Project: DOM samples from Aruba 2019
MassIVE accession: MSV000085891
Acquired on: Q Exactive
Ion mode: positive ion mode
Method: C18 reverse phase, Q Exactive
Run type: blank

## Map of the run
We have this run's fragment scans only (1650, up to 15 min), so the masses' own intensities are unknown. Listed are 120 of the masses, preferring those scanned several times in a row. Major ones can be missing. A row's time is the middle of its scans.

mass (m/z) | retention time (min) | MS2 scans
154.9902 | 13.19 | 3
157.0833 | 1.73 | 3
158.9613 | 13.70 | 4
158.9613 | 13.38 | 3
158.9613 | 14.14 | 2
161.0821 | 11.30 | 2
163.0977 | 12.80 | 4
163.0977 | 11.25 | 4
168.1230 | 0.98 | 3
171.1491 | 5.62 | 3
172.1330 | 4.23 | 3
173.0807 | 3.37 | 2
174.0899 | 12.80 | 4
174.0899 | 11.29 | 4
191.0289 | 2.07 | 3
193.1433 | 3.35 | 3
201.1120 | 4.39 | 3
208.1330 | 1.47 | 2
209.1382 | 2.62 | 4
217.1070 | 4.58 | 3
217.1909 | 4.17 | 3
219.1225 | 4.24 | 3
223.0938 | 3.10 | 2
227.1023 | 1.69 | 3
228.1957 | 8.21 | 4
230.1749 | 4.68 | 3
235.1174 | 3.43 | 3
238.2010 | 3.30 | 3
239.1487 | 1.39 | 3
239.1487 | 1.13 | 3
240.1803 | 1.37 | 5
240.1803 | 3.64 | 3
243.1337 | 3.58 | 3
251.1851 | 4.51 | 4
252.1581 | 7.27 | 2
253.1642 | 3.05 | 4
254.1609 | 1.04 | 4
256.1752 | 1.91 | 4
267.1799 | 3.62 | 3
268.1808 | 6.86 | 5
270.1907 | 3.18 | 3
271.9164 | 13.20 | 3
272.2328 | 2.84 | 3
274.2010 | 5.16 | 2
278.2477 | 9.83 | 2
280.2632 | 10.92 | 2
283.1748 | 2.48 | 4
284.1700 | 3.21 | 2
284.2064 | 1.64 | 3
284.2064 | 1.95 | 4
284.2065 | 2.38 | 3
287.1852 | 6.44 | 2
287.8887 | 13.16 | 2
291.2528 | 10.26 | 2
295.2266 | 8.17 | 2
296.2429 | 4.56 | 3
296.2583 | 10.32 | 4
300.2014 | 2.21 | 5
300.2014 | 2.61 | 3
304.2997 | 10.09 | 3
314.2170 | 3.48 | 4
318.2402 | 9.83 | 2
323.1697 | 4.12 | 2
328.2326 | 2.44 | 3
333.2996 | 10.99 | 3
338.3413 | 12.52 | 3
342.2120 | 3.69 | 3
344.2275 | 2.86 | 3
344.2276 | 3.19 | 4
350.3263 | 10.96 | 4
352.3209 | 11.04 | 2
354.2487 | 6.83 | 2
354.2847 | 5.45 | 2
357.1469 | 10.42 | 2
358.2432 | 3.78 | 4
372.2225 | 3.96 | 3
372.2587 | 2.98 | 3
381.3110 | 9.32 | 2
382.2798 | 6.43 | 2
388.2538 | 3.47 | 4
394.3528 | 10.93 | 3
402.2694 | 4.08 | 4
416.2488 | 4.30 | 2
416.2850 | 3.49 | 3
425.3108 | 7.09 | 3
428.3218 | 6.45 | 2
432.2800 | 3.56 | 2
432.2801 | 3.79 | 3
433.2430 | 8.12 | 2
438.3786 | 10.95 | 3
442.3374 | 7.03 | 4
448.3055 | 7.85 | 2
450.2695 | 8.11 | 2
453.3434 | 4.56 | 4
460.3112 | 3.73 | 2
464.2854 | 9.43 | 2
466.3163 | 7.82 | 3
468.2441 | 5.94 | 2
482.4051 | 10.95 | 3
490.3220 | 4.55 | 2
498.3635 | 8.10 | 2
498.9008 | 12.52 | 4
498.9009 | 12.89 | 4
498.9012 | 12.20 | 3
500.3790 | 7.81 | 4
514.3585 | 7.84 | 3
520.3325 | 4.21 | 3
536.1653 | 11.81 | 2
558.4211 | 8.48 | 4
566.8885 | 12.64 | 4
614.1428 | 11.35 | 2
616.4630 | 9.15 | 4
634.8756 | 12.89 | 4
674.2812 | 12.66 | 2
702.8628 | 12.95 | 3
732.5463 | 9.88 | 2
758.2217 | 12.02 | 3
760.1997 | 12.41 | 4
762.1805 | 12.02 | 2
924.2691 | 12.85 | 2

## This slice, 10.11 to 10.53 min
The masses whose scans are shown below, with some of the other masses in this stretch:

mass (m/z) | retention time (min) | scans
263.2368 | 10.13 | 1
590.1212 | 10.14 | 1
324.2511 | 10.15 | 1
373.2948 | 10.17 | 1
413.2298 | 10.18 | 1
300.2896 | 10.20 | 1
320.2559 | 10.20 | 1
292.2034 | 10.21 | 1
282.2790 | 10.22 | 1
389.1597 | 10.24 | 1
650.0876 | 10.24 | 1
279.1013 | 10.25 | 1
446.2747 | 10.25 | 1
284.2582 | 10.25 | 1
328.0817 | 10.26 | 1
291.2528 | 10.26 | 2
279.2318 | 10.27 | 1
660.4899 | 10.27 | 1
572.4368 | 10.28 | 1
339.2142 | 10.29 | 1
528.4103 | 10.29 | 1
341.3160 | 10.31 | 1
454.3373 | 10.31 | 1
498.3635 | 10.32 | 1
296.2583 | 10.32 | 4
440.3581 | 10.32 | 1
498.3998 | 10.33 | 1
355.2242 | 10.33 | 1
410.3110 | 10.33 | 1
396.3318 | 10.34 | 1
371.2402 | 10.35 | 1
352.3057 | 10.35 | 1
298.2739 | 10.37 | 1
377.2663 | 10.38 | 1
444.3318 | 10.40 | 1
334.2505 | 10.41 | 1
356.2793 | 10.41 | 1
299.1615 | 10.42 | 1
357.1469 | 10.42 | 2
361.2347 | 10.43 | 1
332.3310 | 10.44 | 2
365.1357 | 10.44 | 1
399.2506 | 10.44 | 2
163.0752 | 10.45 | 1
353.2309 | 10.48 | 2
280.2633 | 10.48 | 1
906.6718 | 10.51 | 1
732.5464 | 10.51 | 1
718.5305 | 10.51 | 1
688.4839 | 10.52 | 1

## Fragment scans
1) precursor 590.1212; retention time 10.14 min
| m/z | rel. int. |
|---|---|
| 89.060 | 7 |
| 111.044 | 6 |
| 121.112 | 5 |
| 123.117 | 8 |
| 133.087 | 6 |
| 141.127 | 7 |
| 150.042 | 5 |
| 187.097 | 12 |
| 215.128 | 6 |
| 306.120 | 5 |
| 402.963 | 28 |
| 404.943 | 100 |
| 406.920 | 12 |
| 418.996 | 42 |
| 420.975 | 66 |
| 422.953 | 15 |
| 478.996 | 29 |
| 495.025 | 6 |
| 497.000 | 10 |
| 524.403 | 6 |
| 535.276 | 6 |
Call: By mass alone: 141.127 C9H17O+, 133.087 C6H13O3+, 123.117 C9H15+, 111.044 C6H7O2+, 89.060 C4H9O2+. Formula candidates: C19H28NO20+, score 0.09.

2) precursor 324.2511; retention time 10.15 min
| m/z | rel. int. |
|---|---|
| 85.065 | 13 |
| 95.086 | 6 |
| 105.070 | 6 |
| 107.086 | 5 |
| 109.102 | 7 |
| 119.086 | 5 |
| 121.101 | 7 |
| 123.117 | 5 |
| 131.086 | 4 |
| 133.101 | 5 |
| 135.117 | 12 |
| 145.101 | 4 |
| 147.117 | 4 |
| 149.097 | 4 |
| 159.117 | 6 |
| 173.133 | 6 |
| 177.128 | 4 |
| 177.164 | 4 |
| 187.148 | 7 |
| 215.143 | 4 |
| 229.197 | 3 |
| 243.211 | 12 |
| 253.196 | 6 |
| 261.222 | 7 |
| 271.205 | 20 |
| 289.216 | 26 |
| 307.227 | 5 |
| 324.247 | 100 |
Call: Losses from the precursor: H2O + NH3 to 289.216. By mass alone: 123.117 C9H15+, 121.101 C9H13+, 119.086 C9H11+, 109.102 C8H13+, 107.086 C8H11+, 105.070 C8H9+, 95.086 C7H11+, 85.065 C5H9O+.

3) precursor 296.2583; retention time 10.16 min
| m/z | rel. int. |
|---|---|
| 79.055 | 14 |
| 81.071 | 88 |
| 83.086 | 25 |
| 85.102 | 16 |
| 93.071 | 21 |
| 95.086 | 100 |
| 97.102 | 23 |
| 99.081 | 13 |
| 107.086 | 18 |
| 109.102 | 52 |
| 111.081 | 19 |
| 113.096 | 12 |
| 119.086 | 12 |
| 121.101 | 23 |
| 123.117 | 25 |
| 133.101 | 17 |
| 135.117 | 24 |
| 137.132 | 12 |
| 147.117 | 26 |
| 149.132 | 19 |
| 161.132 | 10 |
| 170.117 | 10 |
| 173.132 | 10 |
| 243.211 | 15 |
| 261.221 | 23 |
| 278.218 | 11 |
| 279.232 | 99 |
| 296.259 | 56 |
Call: Composition C18H34NO2+; not identified further.
Assigned peaks: m/z 296.259 precursor; m/z 279.232 C18H31O2+ (NH3 lost); m/z 261.221 C18H29O+ (H2O + NH3 lost); m/z 243.211 C18H27+ (2 H2O + NH3 lost); m/z 170.117 C9H16NO2+; m/z 161.132 C12H17+; m/z 149.132 C11H17+; m/z 147.117 C11H15+; m/z 137.132 C10H17+; m/z 135.117 C10H15+; m/z 133.101 C10H13+; m/z 123.117 C9H15+; m/z 121.101 C9H13+; m/z 119.086 C9H11+; m/z 113.096 C7H13O+; m/z 111.081 C7H11O+; m/z 109.102 C8H13+; m/z 107.086 C8H11+; m/z 99.081 C6H11O+; m/z 97.102 C7H13+; m/z 95.086 C7H11+; m/z 93.071 C7H9+; m/z 85.102 C6H13+; m/z 83.086 C6H11+; m/z 81.071 C6H9+; m/z 79.055 C6H7+

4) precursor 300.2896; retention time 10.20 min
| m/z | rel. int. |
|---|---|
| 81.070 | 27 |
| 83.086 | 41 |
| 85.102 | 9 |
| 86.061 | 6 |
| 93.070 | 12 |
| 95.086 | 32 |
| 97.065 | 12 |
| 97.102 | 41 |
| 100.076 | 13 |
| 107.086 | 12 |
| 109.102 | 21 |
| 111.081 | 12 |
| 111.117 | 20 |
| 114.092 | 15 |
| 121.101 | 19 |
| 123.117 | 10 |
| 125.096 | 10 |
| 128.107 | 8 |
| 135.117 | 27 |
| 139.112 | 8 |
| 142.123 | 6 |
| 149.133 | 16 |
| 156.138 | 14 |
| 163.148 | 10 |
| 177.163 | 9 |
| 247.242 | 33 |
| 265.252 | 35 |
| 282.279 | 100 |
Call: Composition C18H38NO2+; not identified further.
Assigned peaks: m/z 282.279 C18H36NO+ (H2O lost); m/z 265.252 C18H33O+ (H2O + NH3 lost); m/z 247.242 C18H31+ (2 H2O + NH3 lost); m/z 163.148 C12H19+; m/z 156.138 C9H18NO+; m/z 149.133 C11H17+; m/z 142.123 C8H16NO+; m/z 139.112 C9H15O+; m/z 135.117 C10H15+; m/z 128.107 C7H14NO+; m/z 125.096 C8H13O+; m/z 123.117 C9H15+; m/z 121.101 C9H13+; m/z 114.092 C6H12NO+; m/z 111.117 C8H15+; m/z 111.081 C7H11O+; m/z 109.102 C8H13+; m/z 107.086 C8H11+; m/z 100.076 C5H10NO+; m/z 97.102 C7H13+; m/z 97.065 C6H9O+; m/z 95.086 C7H11+; m/z 93.070 C7H9+; m/z 86.061 C4H8NO+; m/z 85.102 C6H13+; m/z 83.086 C6H11+; m/z 81.070 C6H9+

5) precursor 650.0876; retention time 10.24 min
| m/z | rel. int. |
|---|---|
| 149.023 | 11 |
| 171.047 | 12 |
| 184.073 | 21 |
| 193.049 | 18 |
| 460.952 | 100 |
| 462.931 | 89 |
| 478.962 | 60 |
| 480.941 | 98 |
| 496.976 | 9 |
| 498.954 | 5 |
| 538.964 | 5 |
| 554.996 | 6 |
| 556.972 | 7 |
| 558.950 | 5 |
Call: Likely inorganic or metal-containing ion.

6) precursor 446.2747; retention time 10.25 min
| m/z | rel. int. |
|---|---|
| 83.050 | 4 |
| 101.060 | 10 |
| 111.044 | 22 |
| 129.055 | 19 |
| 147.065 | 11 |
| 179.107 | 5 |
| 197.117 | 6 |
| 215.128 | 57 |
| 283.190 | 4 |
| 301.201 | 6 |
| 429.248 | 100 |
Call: Composition C22H40NO8+; not identified further.
Assigned peaks: m/z 429.248 C22H37O8+ (NH3 lost); m/z 301.201 C16H29O5+; m/z 283.190 C16H27O4+; m/z 215.128 C11H19O4+; m/z 197.117 C11H17O3+; m/z 179.107 C11H15O2+; m/z 147.065 C6H11O4+; m/z 129.055 C6H9O3+; m/z 111.044 C6H7O2+; m/z 101.060 C5H9O2+; m/z 83.050 C5H7O+

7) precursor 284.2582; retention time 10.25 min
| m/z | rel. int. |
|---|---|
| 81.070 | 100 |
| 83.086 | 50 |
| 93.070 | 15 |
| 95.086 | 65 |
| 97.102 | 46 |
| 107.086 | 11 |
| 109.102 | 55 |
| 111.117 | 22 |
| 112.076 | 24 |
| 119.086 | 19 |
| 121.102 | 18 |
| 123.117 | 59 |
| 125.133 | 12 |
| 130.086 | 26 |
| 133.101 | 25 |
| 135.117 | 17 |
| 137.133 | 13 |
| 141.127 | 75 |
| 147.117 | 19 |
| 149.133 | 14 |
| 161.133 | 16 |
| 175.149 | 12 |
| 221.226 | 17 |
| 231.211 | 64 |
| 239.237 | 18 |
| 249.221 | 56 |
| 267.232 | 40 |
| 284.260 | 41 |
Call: Composition C17H34NO2+; not identified further.
Assigned peaks: m/z 284.260 precursor; m/z 267.232 C17H31O2+ (NH3 lost); m/z 249.221 C17H29O+ (H2O + NH3 lost); m/z 239.237 C16H31O+ (CH3NO lost); m/z 231.211 C17H27+ (2 H2O + NH3 lost); m/z 221.226 C16H29+ (CH5NO2 lost); m/z 149.133 C11H17+; m/z 147.117 C11H15+; m/z 141.127 C9H17O+; m/z 137.133 C10H17+; m/z 135.117 C10H15+; m/z 133.101 C10H13+; m/z 130.086 C6H12NO2+; m/z 125.133 C9H17+; m/z 123.117 C9H15+; m/z 121.102 C9H13+; m/z 119.086 C9H11+; m/z 112.076 C6H10NO+; m/z 111.117 C8H15+; m/z 109.102 C8H13+; m/z 107.086 C8H11+; m/z 97.102 C7H13+; m/z 95.086 C7H11+; m/z 93.070 C7H9+; m/z 83.086 C6H11+; m/z 81.070 C6H9+

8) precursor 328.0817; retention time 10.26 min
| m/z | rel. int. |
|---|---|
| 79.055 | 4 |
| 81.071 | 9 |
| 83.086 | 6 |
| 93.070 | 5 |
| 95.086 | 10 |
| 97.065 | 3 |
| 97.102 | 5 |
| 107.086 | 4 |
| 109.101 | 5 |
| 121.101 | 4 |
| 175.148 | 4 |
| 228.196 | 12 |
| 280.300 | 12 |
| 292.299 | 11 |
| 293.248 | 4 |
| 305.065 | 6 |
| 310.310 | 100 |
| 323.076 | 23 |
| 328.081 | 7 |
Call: By mass alone: 109.101 C8H13+, 97.102 C7H13+, 95.086 C7H11+, 83.086 C6H11+.

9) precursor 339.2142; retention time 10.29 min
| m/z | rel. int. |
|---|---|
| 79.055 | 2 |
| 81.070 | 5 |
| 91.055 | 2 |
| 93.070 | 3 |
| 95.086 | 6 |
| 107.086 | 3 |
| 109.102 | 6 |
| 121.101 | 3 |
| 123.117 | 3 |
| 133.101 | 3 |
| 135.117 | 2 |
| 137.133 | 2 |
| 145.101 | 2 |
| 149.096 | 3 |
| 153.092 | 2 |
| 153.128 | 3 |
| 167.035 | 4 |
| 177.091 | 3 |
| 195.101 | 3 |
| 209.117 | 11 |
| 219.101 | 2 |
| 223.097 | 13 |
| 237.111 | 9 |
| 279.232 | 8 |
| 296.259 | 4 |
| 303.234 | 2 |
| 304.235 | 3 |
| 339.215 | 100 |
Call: By mass alone: 153.128 C10H17O+, 145.101 C11H13+, 137.133 C10H17+, 135.117 C10H15+, 133.101 C10H13+, 123.117 C9H15+, 121.101 C9H13+, 109.102 C8H13+, 107.086 C8H11+, 95.086 C7H11+, 93.070 C7H9+, 91.055 C7H7+, 81.070 C6H9+.

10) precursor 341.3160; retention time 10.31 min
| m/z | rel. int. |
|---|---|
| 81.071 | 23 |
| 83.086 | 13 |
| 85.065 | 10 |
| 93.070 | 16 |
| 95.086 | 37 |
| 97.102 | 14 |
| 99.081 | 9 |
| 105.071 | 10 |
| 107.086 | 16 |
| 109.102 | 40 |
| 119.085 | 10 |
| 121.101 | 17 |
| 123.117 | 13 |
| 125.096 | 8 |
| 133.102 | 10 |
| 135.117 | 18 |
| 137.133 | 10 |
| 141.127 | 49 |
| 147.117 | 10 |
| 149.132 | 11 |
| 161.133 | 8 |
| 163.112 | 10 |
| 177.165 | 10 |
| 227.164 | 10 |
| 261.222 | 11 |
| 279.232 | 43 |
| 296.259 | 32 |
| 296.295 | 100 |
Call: Best ion formula, uncertain: C20H41N2O2+. Another ion of the same compound would help confirm this.
Assigned peaks: m/z 296.295 C19H38NO+ (CH3NO lost); m/z 296.259 C18H34NO2+ (C2H7N lost); m/z 177.165 C13H21+; m/z 163.112 C11H15O+; m/z 161.133 C12H17+; m/z 149.132 C11H17+; m/z 147.117 C11H15+; m/z 141.127 C9H17O+; m/z 137.133 C10H17+; m/z 135.117 C10H15+; m/z 133.102 C10H13+; m/z 125.096 C8H13O+; m/z 123.117 C9H15+; m/z 121.101 C9H13+; m/z 119.085 C9H11+; m/z 109.102 C8H13+; m/z 107.086 C8H11+; m/z 105.071 C8H9+; m/z 99.081 C6H11O+; m/z 97.102 C7H13+; m/z 95.086 C7H11+; m/z 93.070 C7H9+; m/z 85.065 C5H9O+; m/z 83.086 C6H11+; m/z 81.071 C6H9+

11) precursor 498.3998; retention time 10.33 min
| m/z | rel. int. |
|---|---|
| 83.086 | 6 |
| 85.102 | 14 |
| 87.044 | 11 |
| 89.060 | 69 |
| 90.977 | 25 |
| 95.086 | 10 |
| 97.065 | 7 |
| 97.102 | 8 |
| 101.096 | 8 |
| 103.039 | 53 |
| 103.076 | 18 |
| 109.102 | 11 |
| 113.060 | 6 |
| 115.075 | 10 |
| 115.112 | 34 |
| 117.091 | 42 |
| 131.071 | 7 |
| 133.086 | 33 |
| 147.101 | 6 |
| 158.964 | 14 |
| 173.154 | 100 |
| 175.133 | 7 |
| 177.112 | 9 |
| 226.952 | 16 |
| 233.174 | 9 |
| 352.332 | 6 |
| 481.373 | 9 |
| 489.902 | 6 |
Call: Ion C25H56NO8+, likely [M+NH4]+ of C25H52O8; structure open. Likely class: Organooxygen compounds.
Assigned peaks: m/z 481.373 C25H53O8+ (NH3 lost); m/z 233.174 C12H25O4+; m/z 177.112 C8H17O4+; m/z 175.133 C9H19O3+; m/z 173.154 C10H21O2+; m/z 147.101 C7H15O3+; m/z 133.086 C6H13O3+; m/z 131.071 C6H11O3+; m/z 117.091 C6H13O2+; m/z 115.112 C7H15O+; m/z 115.075 C6H11O2+; m/z 113.060 C6H9O2+; m/z 109.102 C8H13+; m/z 103.076 C5H11O2+; m/z 103.039 C4H7O3+; m/z 101.096 C6H13O+; m/z 97.102 C7H13+; m/z 97.065 C6H9O+; m/z 95.086 C7H11+; m/z 89.060 C4H9O2+; m/z 87.044 C4H7O2+; m/z 85.102 C6H13+; m/z 83.086 C6H11+

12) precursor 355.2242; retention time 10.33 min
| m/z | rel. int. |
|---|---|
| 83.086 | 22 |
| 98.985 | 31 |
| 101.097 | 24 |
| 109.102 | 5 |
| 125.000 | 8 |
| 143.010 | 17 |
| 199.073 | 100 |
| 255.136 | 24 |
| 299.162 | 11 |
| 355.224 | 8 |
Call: Ion C16H36O6P+, likely [M+H]+ of C16H35O6P; structure open. Likely class: Organic phosphoric acids and derivatives.
Assigned peaks: m/z 355.224 precursor; m/z 299.162 C12H28O6P+ (C4H8 lost); m/z 255.136 C10H24O5P+; m/z 199.073 C6H16O5P+; m/z 143.010 C2H8O5P+; m/z 125.000 C2H6O4P+; m/z 109.102 C8H13+; m/z 101.097 C6H13O+; m/z 98.985 H4O4P+; m/z 83.086 C6H11+
Candidates for C16H35O6P [M+H]+, with the chance of each: CCCCOCCOP(=O)(OCCCC)OCCOCCCC (in silico): 0.22; not listed: 0.78

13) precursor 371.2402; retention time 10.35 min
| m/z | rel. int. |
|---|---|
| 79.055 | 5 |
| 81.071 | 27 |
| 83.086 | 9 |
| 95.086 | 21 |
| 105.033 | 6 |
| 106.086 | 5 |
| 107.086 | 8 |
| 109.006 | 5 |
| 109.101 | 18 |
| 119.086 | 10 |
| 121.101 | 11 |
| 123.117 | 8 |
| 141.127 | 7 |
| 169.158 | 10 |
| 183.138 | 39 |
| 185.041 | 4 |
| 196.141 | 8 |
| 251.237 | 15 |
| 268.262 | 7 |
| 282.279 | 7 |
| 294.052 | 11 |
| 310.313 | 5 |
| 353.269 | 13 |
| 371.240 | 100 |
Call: Ion C18H36NaO6+, likely [M+Na]+ of C18H36O6; structure open. Another ion of the same compound would help confirm this.
Assigned peaks: m/z 371.240 precursor; m/z 251.237 C17H31O+; m/z 183.138 C11H19O2+; m/z 169.158 C11H21O+; m/z 141.127 C9H17O+; m/z 123.117 C9H15+; m/z 121.101 C9H13+; m/z 119.086 C9H11+; m/z 109.101 C8H13+; m/z 107.086 C8H11+; m/z 105.033 C7H5O+; m/z 95.086 C7H11+; m/z 83.086 C6H11+; m/z 81.071 C6H9+; m/z 79.055 C6H7+

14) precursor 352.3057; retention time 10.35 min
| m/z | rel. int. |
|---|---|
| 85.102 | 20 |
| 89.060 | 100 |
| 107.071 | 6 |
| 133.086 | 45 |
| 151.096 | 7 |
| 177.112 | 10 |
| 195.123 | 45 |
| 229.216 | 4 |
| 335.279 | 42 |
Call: Ion C18H42NO5+, likely [M+NH4]+ of C18H38O5; structure open. Likely class: Organooxygen compounds.
Assigned peaks: m/z 335.279 C18H39O5+ (NH3 lost); m/z 195.123 C8H19O5+; m/z 151.096 C6H15O4+; m/z 107.071 C4H11O3+; m/z 85.102 C6H13+
Candidates for C18H38O5 [M+NH4]+, with the chance of each: 2-[2-[2-(2-decoxyethoxy)ethoxy]ethoxy]ethanol, CCCCCCCCCCOCCOCCOCCOCCO: 0.37; 2-[2-[2-[2-(8-methylnonoxy)ethoxy]ethoxy]ethoxy]ethanol, CC(C)CCCCCCCOCCOCCOCCOCCO: 0.05; not listed: 0.58

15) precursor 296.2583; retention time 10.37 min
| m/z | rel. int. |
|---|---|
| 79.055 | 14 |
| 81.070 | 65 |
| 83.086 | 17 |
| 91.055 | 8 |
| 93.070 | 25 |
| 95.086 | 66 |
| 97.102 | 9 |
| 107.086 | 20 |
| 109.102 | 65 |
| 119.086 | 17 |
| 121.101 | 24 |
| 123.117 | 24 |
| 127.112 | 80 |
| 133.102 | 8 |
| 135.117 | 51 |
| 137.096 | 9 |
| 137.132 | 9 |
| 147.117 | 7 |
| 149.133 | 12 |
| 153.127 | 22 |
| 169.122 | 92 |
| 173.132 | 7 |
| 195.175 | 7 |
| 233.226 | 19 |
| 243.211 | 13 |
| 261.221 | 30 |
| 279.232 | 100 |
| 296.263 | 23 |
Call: Composition C18H34NO2+; not identified further.
Assigned peaks: m/z 279.232 C18H31O2+ (NH3 lost); m/z 261.221 C18H29O+ (H2O + NH3 lost); m/z 243.211 C18H27+ (2 H2O + NH3 lost); m/z 233.226 C17H29+ (CH5NO2 lost); m/z 195.175 C13H23O+; m/z 169.122 C10H17O2+; m/z 153.127 C10H17O+; m/z 149.133 C11H17+; m/z 147.117 C11H15+; m/z 137.132 C10H17+; m/z 137.096 C9H13O+; m/z 135.117 C10H15+; m/z 133.102 C10H13+; m/z 127.112 C8H15O+; m/z 123.117 C9H15+; m/z 121.101 C9H13+; m/z 119.086 C9H11+; m/z 109.102 C8H13+; m/z 107.086 C8H11+; m/z 97.102 C7H13+; m/z 95.086 C7H11+; m/z 93.070 C7H9+; m/z 91.055 C7H7+; m/z 83.086 C6H11+; m/z 81.070 C6H9+; m/z 79.055 C6H7+

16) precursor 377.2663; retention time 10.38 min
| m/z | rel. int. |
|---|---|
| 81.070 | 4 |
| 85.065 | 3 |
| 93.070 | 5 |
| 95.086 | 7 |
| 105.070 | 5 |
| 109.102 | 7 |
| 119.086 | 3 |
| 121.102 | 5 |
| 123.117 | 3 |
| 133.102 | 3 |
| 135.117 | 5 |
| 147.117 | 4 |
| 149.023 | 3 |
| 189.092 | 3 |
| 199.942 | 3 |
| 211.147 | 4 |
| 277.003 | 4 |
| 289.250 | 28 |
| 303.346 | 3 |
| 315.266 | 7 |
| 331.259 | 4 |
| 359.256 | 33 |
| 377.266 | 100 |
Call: Ion C21H38NaO4+, likely [M+Na]+ of C21H38O4; structure open.
Assigned peaks: m/z 377.266 precursor; m/z 359.256 C21H36NaO3+ (H2O lost); m/z 315.266 C20H36NaO+ (CH2O3 lost); m/z 289.250 C18H34NaO+ (C3H4O3 lost); m/z 147.117 C11H15+; m/z 135.117 C10H15+; m/z 133.102 C10H13+; m/z 123.117 C9H15+; m/z 121.102 C9H13+; m/z 119.086 C9H11+; m/z 109.102 C8H13+; m/z 105.070 C8H9+; m/z 95.086 C7H11+; m/z 93.070 C7H9+; m/z 85.065 C5H9O+; m/z 81.070 C6H9+

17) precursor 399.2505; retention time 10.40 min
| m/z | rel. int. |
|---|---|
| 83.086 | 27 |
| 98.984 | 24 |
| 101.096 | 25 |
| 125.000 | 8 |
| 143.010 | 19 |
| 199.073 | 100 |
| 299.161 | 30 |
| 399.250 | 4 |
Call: Composition C18H40O7P+; not identified further. Likely class: Organic phosphoric acids and derivatives.
Assigned peaks: m/z 399.250 precursor; m/z 199.073 C6H16O5P+; m/z 143.010 C2H8O5P+; m/z 125.000 C2H6O4P+; m/z 101.096 C6H13O+; m/z 98.984 H4O4P+; m/z 83.086 C6H11+

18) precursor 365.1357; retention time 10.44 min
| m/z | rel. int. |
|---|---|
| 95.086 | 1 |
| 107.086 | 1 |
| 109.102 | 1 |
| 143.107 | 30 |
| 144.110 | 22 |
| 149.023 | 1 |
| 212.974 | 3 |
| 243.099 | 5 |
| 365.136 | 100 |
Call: Ion C20H22NaO5+, likely [M+Na]+ of C20H22O5; structure open. This scan alone may not settle the call.
Assigned peaks: m/z 365.136 precursor; m/z 243.099 C13H16NaO3+; m/z 149.023 C8H5O3+; m/z 143.107 C8H15O2+

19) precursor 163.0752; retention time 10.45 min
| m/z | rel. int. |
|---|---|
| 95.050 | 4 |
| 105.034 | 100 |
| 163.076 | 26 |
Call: Composition C10H11O2+; not identified further.
Assigned peaks: m/z 163.076 precursor; m/z 105.034 C7H5O+ (C3H6O lost); m/z 95.050 C6H7O+ (C4H4O lost)

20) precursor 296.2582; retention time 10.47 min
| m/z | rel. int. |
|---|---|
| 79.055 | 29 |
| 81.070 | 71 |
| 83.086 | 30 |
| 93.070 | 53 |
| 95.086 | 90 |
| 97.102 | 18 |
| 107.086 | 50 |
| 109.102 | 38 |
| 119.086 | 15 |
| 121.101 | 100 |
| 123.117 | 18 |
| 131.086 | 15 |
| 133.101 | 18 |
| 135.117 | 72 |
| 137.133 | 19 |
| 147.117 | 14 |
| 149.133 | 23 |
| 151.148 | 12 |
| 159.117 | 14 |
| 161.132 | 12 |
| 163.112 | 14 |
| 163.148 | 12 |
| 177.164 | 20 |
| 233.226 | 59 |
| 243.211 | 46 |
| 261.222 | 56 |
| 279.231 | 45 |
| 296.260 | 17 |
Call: Composition C18H34NO2+; not identified further.
Assigned peaks: m/z 296.260 precursor; m/z 261.222 C18H29O+ (H2O + NH3 lost); m/z 243.211 C18H27+ (2 H2O + NH3 lost); m/z 233.226 C17H29+ (CH5NO2 lost); m/z 177.164 C13H21+; m/z 163.148 C12H19+; m/z 161.132 C12H17+; m/z 159.117 C12H15+; m/z 151.148 C11H19+; m/z 149.133 C11H17+; m/z 147.117 C11H15+; m/z 137.133 C10H17+; m/z 135.117 C10H15+; m/z 133.101 C10H13+; m/z 131.086 C10H11+; m/z 123.117 C9H15+; m/z 121.101 C9H13+; m/z 119.086 C9H11+; m/z 109.102 C8H13+; m/z 107.086 C8H11+; m/z 97.102 C7H13+; m/z 95.086 C7H11+; m/z 93.070 C7H9+; m/z 83.086 C6H11+; m/z 81.070 C6H9+; m/z 79.055 C6H7+

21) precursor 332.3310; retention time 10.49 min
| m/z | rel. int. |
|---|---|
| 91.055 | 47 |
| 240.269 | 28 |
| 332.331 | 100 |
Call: Benzyl-dimethyl-tetradecylammonium, CCCCCCCCCCCCCC[N+](C)(C)Cc1ccccc1 or a close isomer (C23H42N, [M]+). Likely class: Benzene and substituted derivatives.
Assigned peaks: m/z 332.331 precursor; m/z 240.269 C16H34N+ (C7H8 lost); m/z 91.055 C7H7+

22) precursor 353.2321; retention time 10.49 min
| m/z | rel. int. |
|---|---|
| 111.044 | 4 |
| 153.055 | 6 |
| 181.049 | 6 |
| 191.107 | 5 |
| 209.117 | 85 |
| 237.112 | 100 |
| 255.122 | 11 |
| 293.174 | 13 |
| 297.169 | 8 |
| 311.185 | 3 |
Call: Best ion formula, uncertain: C20H33O5+.
Assigned peaks: m/z 297.169 C16H25O5+ (C4H8 lost); m/z 293.174 C17H25O4+ (C3H8O lost); m/z 255.122 C13H19O5+ (C7H14 lost); m/z 237.112 C13H17O4+; m/z 209.117 C12H17O3+; m/z 191.107 C12H15O2+; m/z 181.049 C9H9O4+; m/z 153.055 C8H9O3+

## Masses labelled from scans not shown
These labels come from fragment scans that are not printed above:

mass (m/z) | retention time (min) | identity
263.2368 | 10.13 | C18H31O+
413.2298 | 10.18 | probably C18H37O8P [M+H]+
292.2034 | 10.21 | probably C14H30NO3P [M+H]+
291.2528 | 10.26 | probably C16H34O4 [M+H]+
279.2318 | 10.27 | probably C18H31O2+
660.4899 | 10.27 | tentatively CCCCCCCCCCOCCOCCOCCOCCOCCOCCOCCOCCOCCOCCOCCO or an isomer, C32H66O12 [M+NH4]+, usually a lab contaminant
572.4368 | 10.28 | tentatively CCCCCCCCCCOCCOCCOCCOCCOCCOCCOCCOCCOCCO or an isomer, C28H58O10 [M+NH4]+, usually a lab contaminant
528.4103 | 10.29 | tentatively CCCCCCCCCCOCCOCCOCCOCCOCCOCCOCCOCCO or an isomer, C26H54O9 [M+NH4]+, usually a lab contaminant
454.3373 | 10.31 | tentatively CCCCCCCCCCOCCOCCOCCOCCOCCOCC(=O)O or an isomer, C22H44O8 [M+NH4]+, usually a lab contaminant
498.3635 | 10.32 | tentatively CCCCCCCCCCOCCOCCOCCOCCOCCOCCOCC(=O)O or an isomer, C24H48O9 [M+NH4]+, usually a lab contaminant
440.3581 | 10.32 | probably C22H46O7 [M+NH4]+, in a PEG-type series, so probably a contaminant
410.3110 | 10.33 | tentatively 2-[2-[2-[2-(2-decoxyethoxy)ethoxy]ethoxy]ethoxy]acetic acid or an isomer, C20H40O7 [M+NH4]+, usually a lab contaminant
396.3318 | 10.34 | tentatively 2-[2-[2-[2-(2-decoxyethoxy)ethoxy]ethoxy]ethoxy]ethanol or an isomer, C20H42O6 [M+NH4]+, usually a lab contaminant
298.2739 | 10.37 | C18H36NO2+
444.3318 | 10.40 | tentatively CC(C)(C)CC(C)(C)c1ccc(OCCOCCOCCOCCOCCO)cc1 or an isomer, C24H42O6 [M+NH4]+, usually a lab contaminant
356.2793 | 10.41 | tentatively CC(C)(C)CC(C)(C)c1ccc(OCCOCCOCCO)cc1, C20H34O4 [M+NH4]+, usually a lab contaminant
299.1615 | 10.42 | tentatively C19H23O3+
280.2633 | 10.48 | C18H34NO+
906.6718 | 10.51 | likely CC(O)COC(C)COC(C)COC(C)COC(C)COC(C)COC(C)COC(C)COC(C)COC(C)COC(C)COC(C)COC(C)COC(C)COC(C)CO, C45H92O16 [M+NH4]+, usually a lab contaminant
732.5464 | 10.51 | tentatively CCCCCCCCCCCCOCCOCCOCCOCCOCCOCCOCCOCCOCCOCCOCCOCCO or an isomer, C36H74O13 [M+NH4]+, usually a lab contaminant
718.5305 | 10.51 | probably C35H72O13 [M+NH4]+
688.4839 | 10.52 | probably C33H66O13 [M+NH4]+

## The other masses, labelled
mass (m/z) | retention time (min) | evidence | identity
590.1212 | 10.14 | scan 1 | unlabelled
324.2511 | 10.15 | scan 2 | unlabelled
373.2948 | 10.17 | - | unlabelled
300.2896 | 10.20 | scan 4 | C18H38NO2+
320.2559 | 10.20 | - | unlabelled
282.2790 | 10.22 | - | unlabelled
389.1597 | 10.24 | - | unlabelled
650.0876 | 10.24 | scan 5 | probably an inorganic or metal-containing ion
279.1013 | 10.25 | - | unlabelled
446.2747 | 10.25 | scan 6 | C22H40NO8+
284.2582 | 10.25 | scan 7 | C17H34NO2+
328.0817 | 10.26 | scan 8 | unlabelled
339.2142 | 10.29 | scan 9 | unlabelled
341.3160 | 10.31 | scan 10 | tentatively C20H41N2O2+
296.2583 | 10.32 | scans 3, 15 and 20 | C18H34NO2+
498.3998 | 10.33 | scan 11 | probably C25H52O8 [M+NH4]+, in a PEG-type series, so probably a contaminant
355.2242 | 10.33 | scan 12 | probably C16H35O6P [M+H]+
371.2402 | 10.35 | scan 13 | probably C18H36O6 [M+Na]+
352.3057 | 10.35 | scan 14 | probably C18H38O5 [M+NH4]+, in a PEG-type series, so probably a contaminant
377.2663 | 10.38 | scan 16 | probably C21H38O4 [M+Na]+
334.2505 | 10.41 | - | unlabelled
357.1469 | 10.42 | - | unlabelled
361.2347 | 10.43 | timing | probably [M+Na]+ of the molecule that gives 356.2793 (tentatively CC(C)(C)CC(C)(C)c1ccc(OCCOCCOCCO)cc1), usually a lab contaminant
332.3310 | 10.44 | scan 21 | Benzyl-dimethyl-tetradecylammonium or an isomer, C23H42N [M]+, usually a lab contaminant
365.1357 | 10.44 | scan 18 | probably C20H22O5 [M+Na]+
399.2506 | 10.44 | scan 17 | C18H40O7P+
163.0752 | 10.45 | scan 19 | C10H11O2+
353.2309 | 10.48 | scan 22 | tentatively C20H33O5+

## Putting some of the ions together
- At 10.41 min, 2 masses probably come from one molecule, tentatively CC(C)(C)CC(C)(C)c1ccc(OCCOCCOCCO)cc1 (C20H34O4), usually a lab contaminant: 356.2793 [M+NH4]+ and 361.2347 [M+Na]+.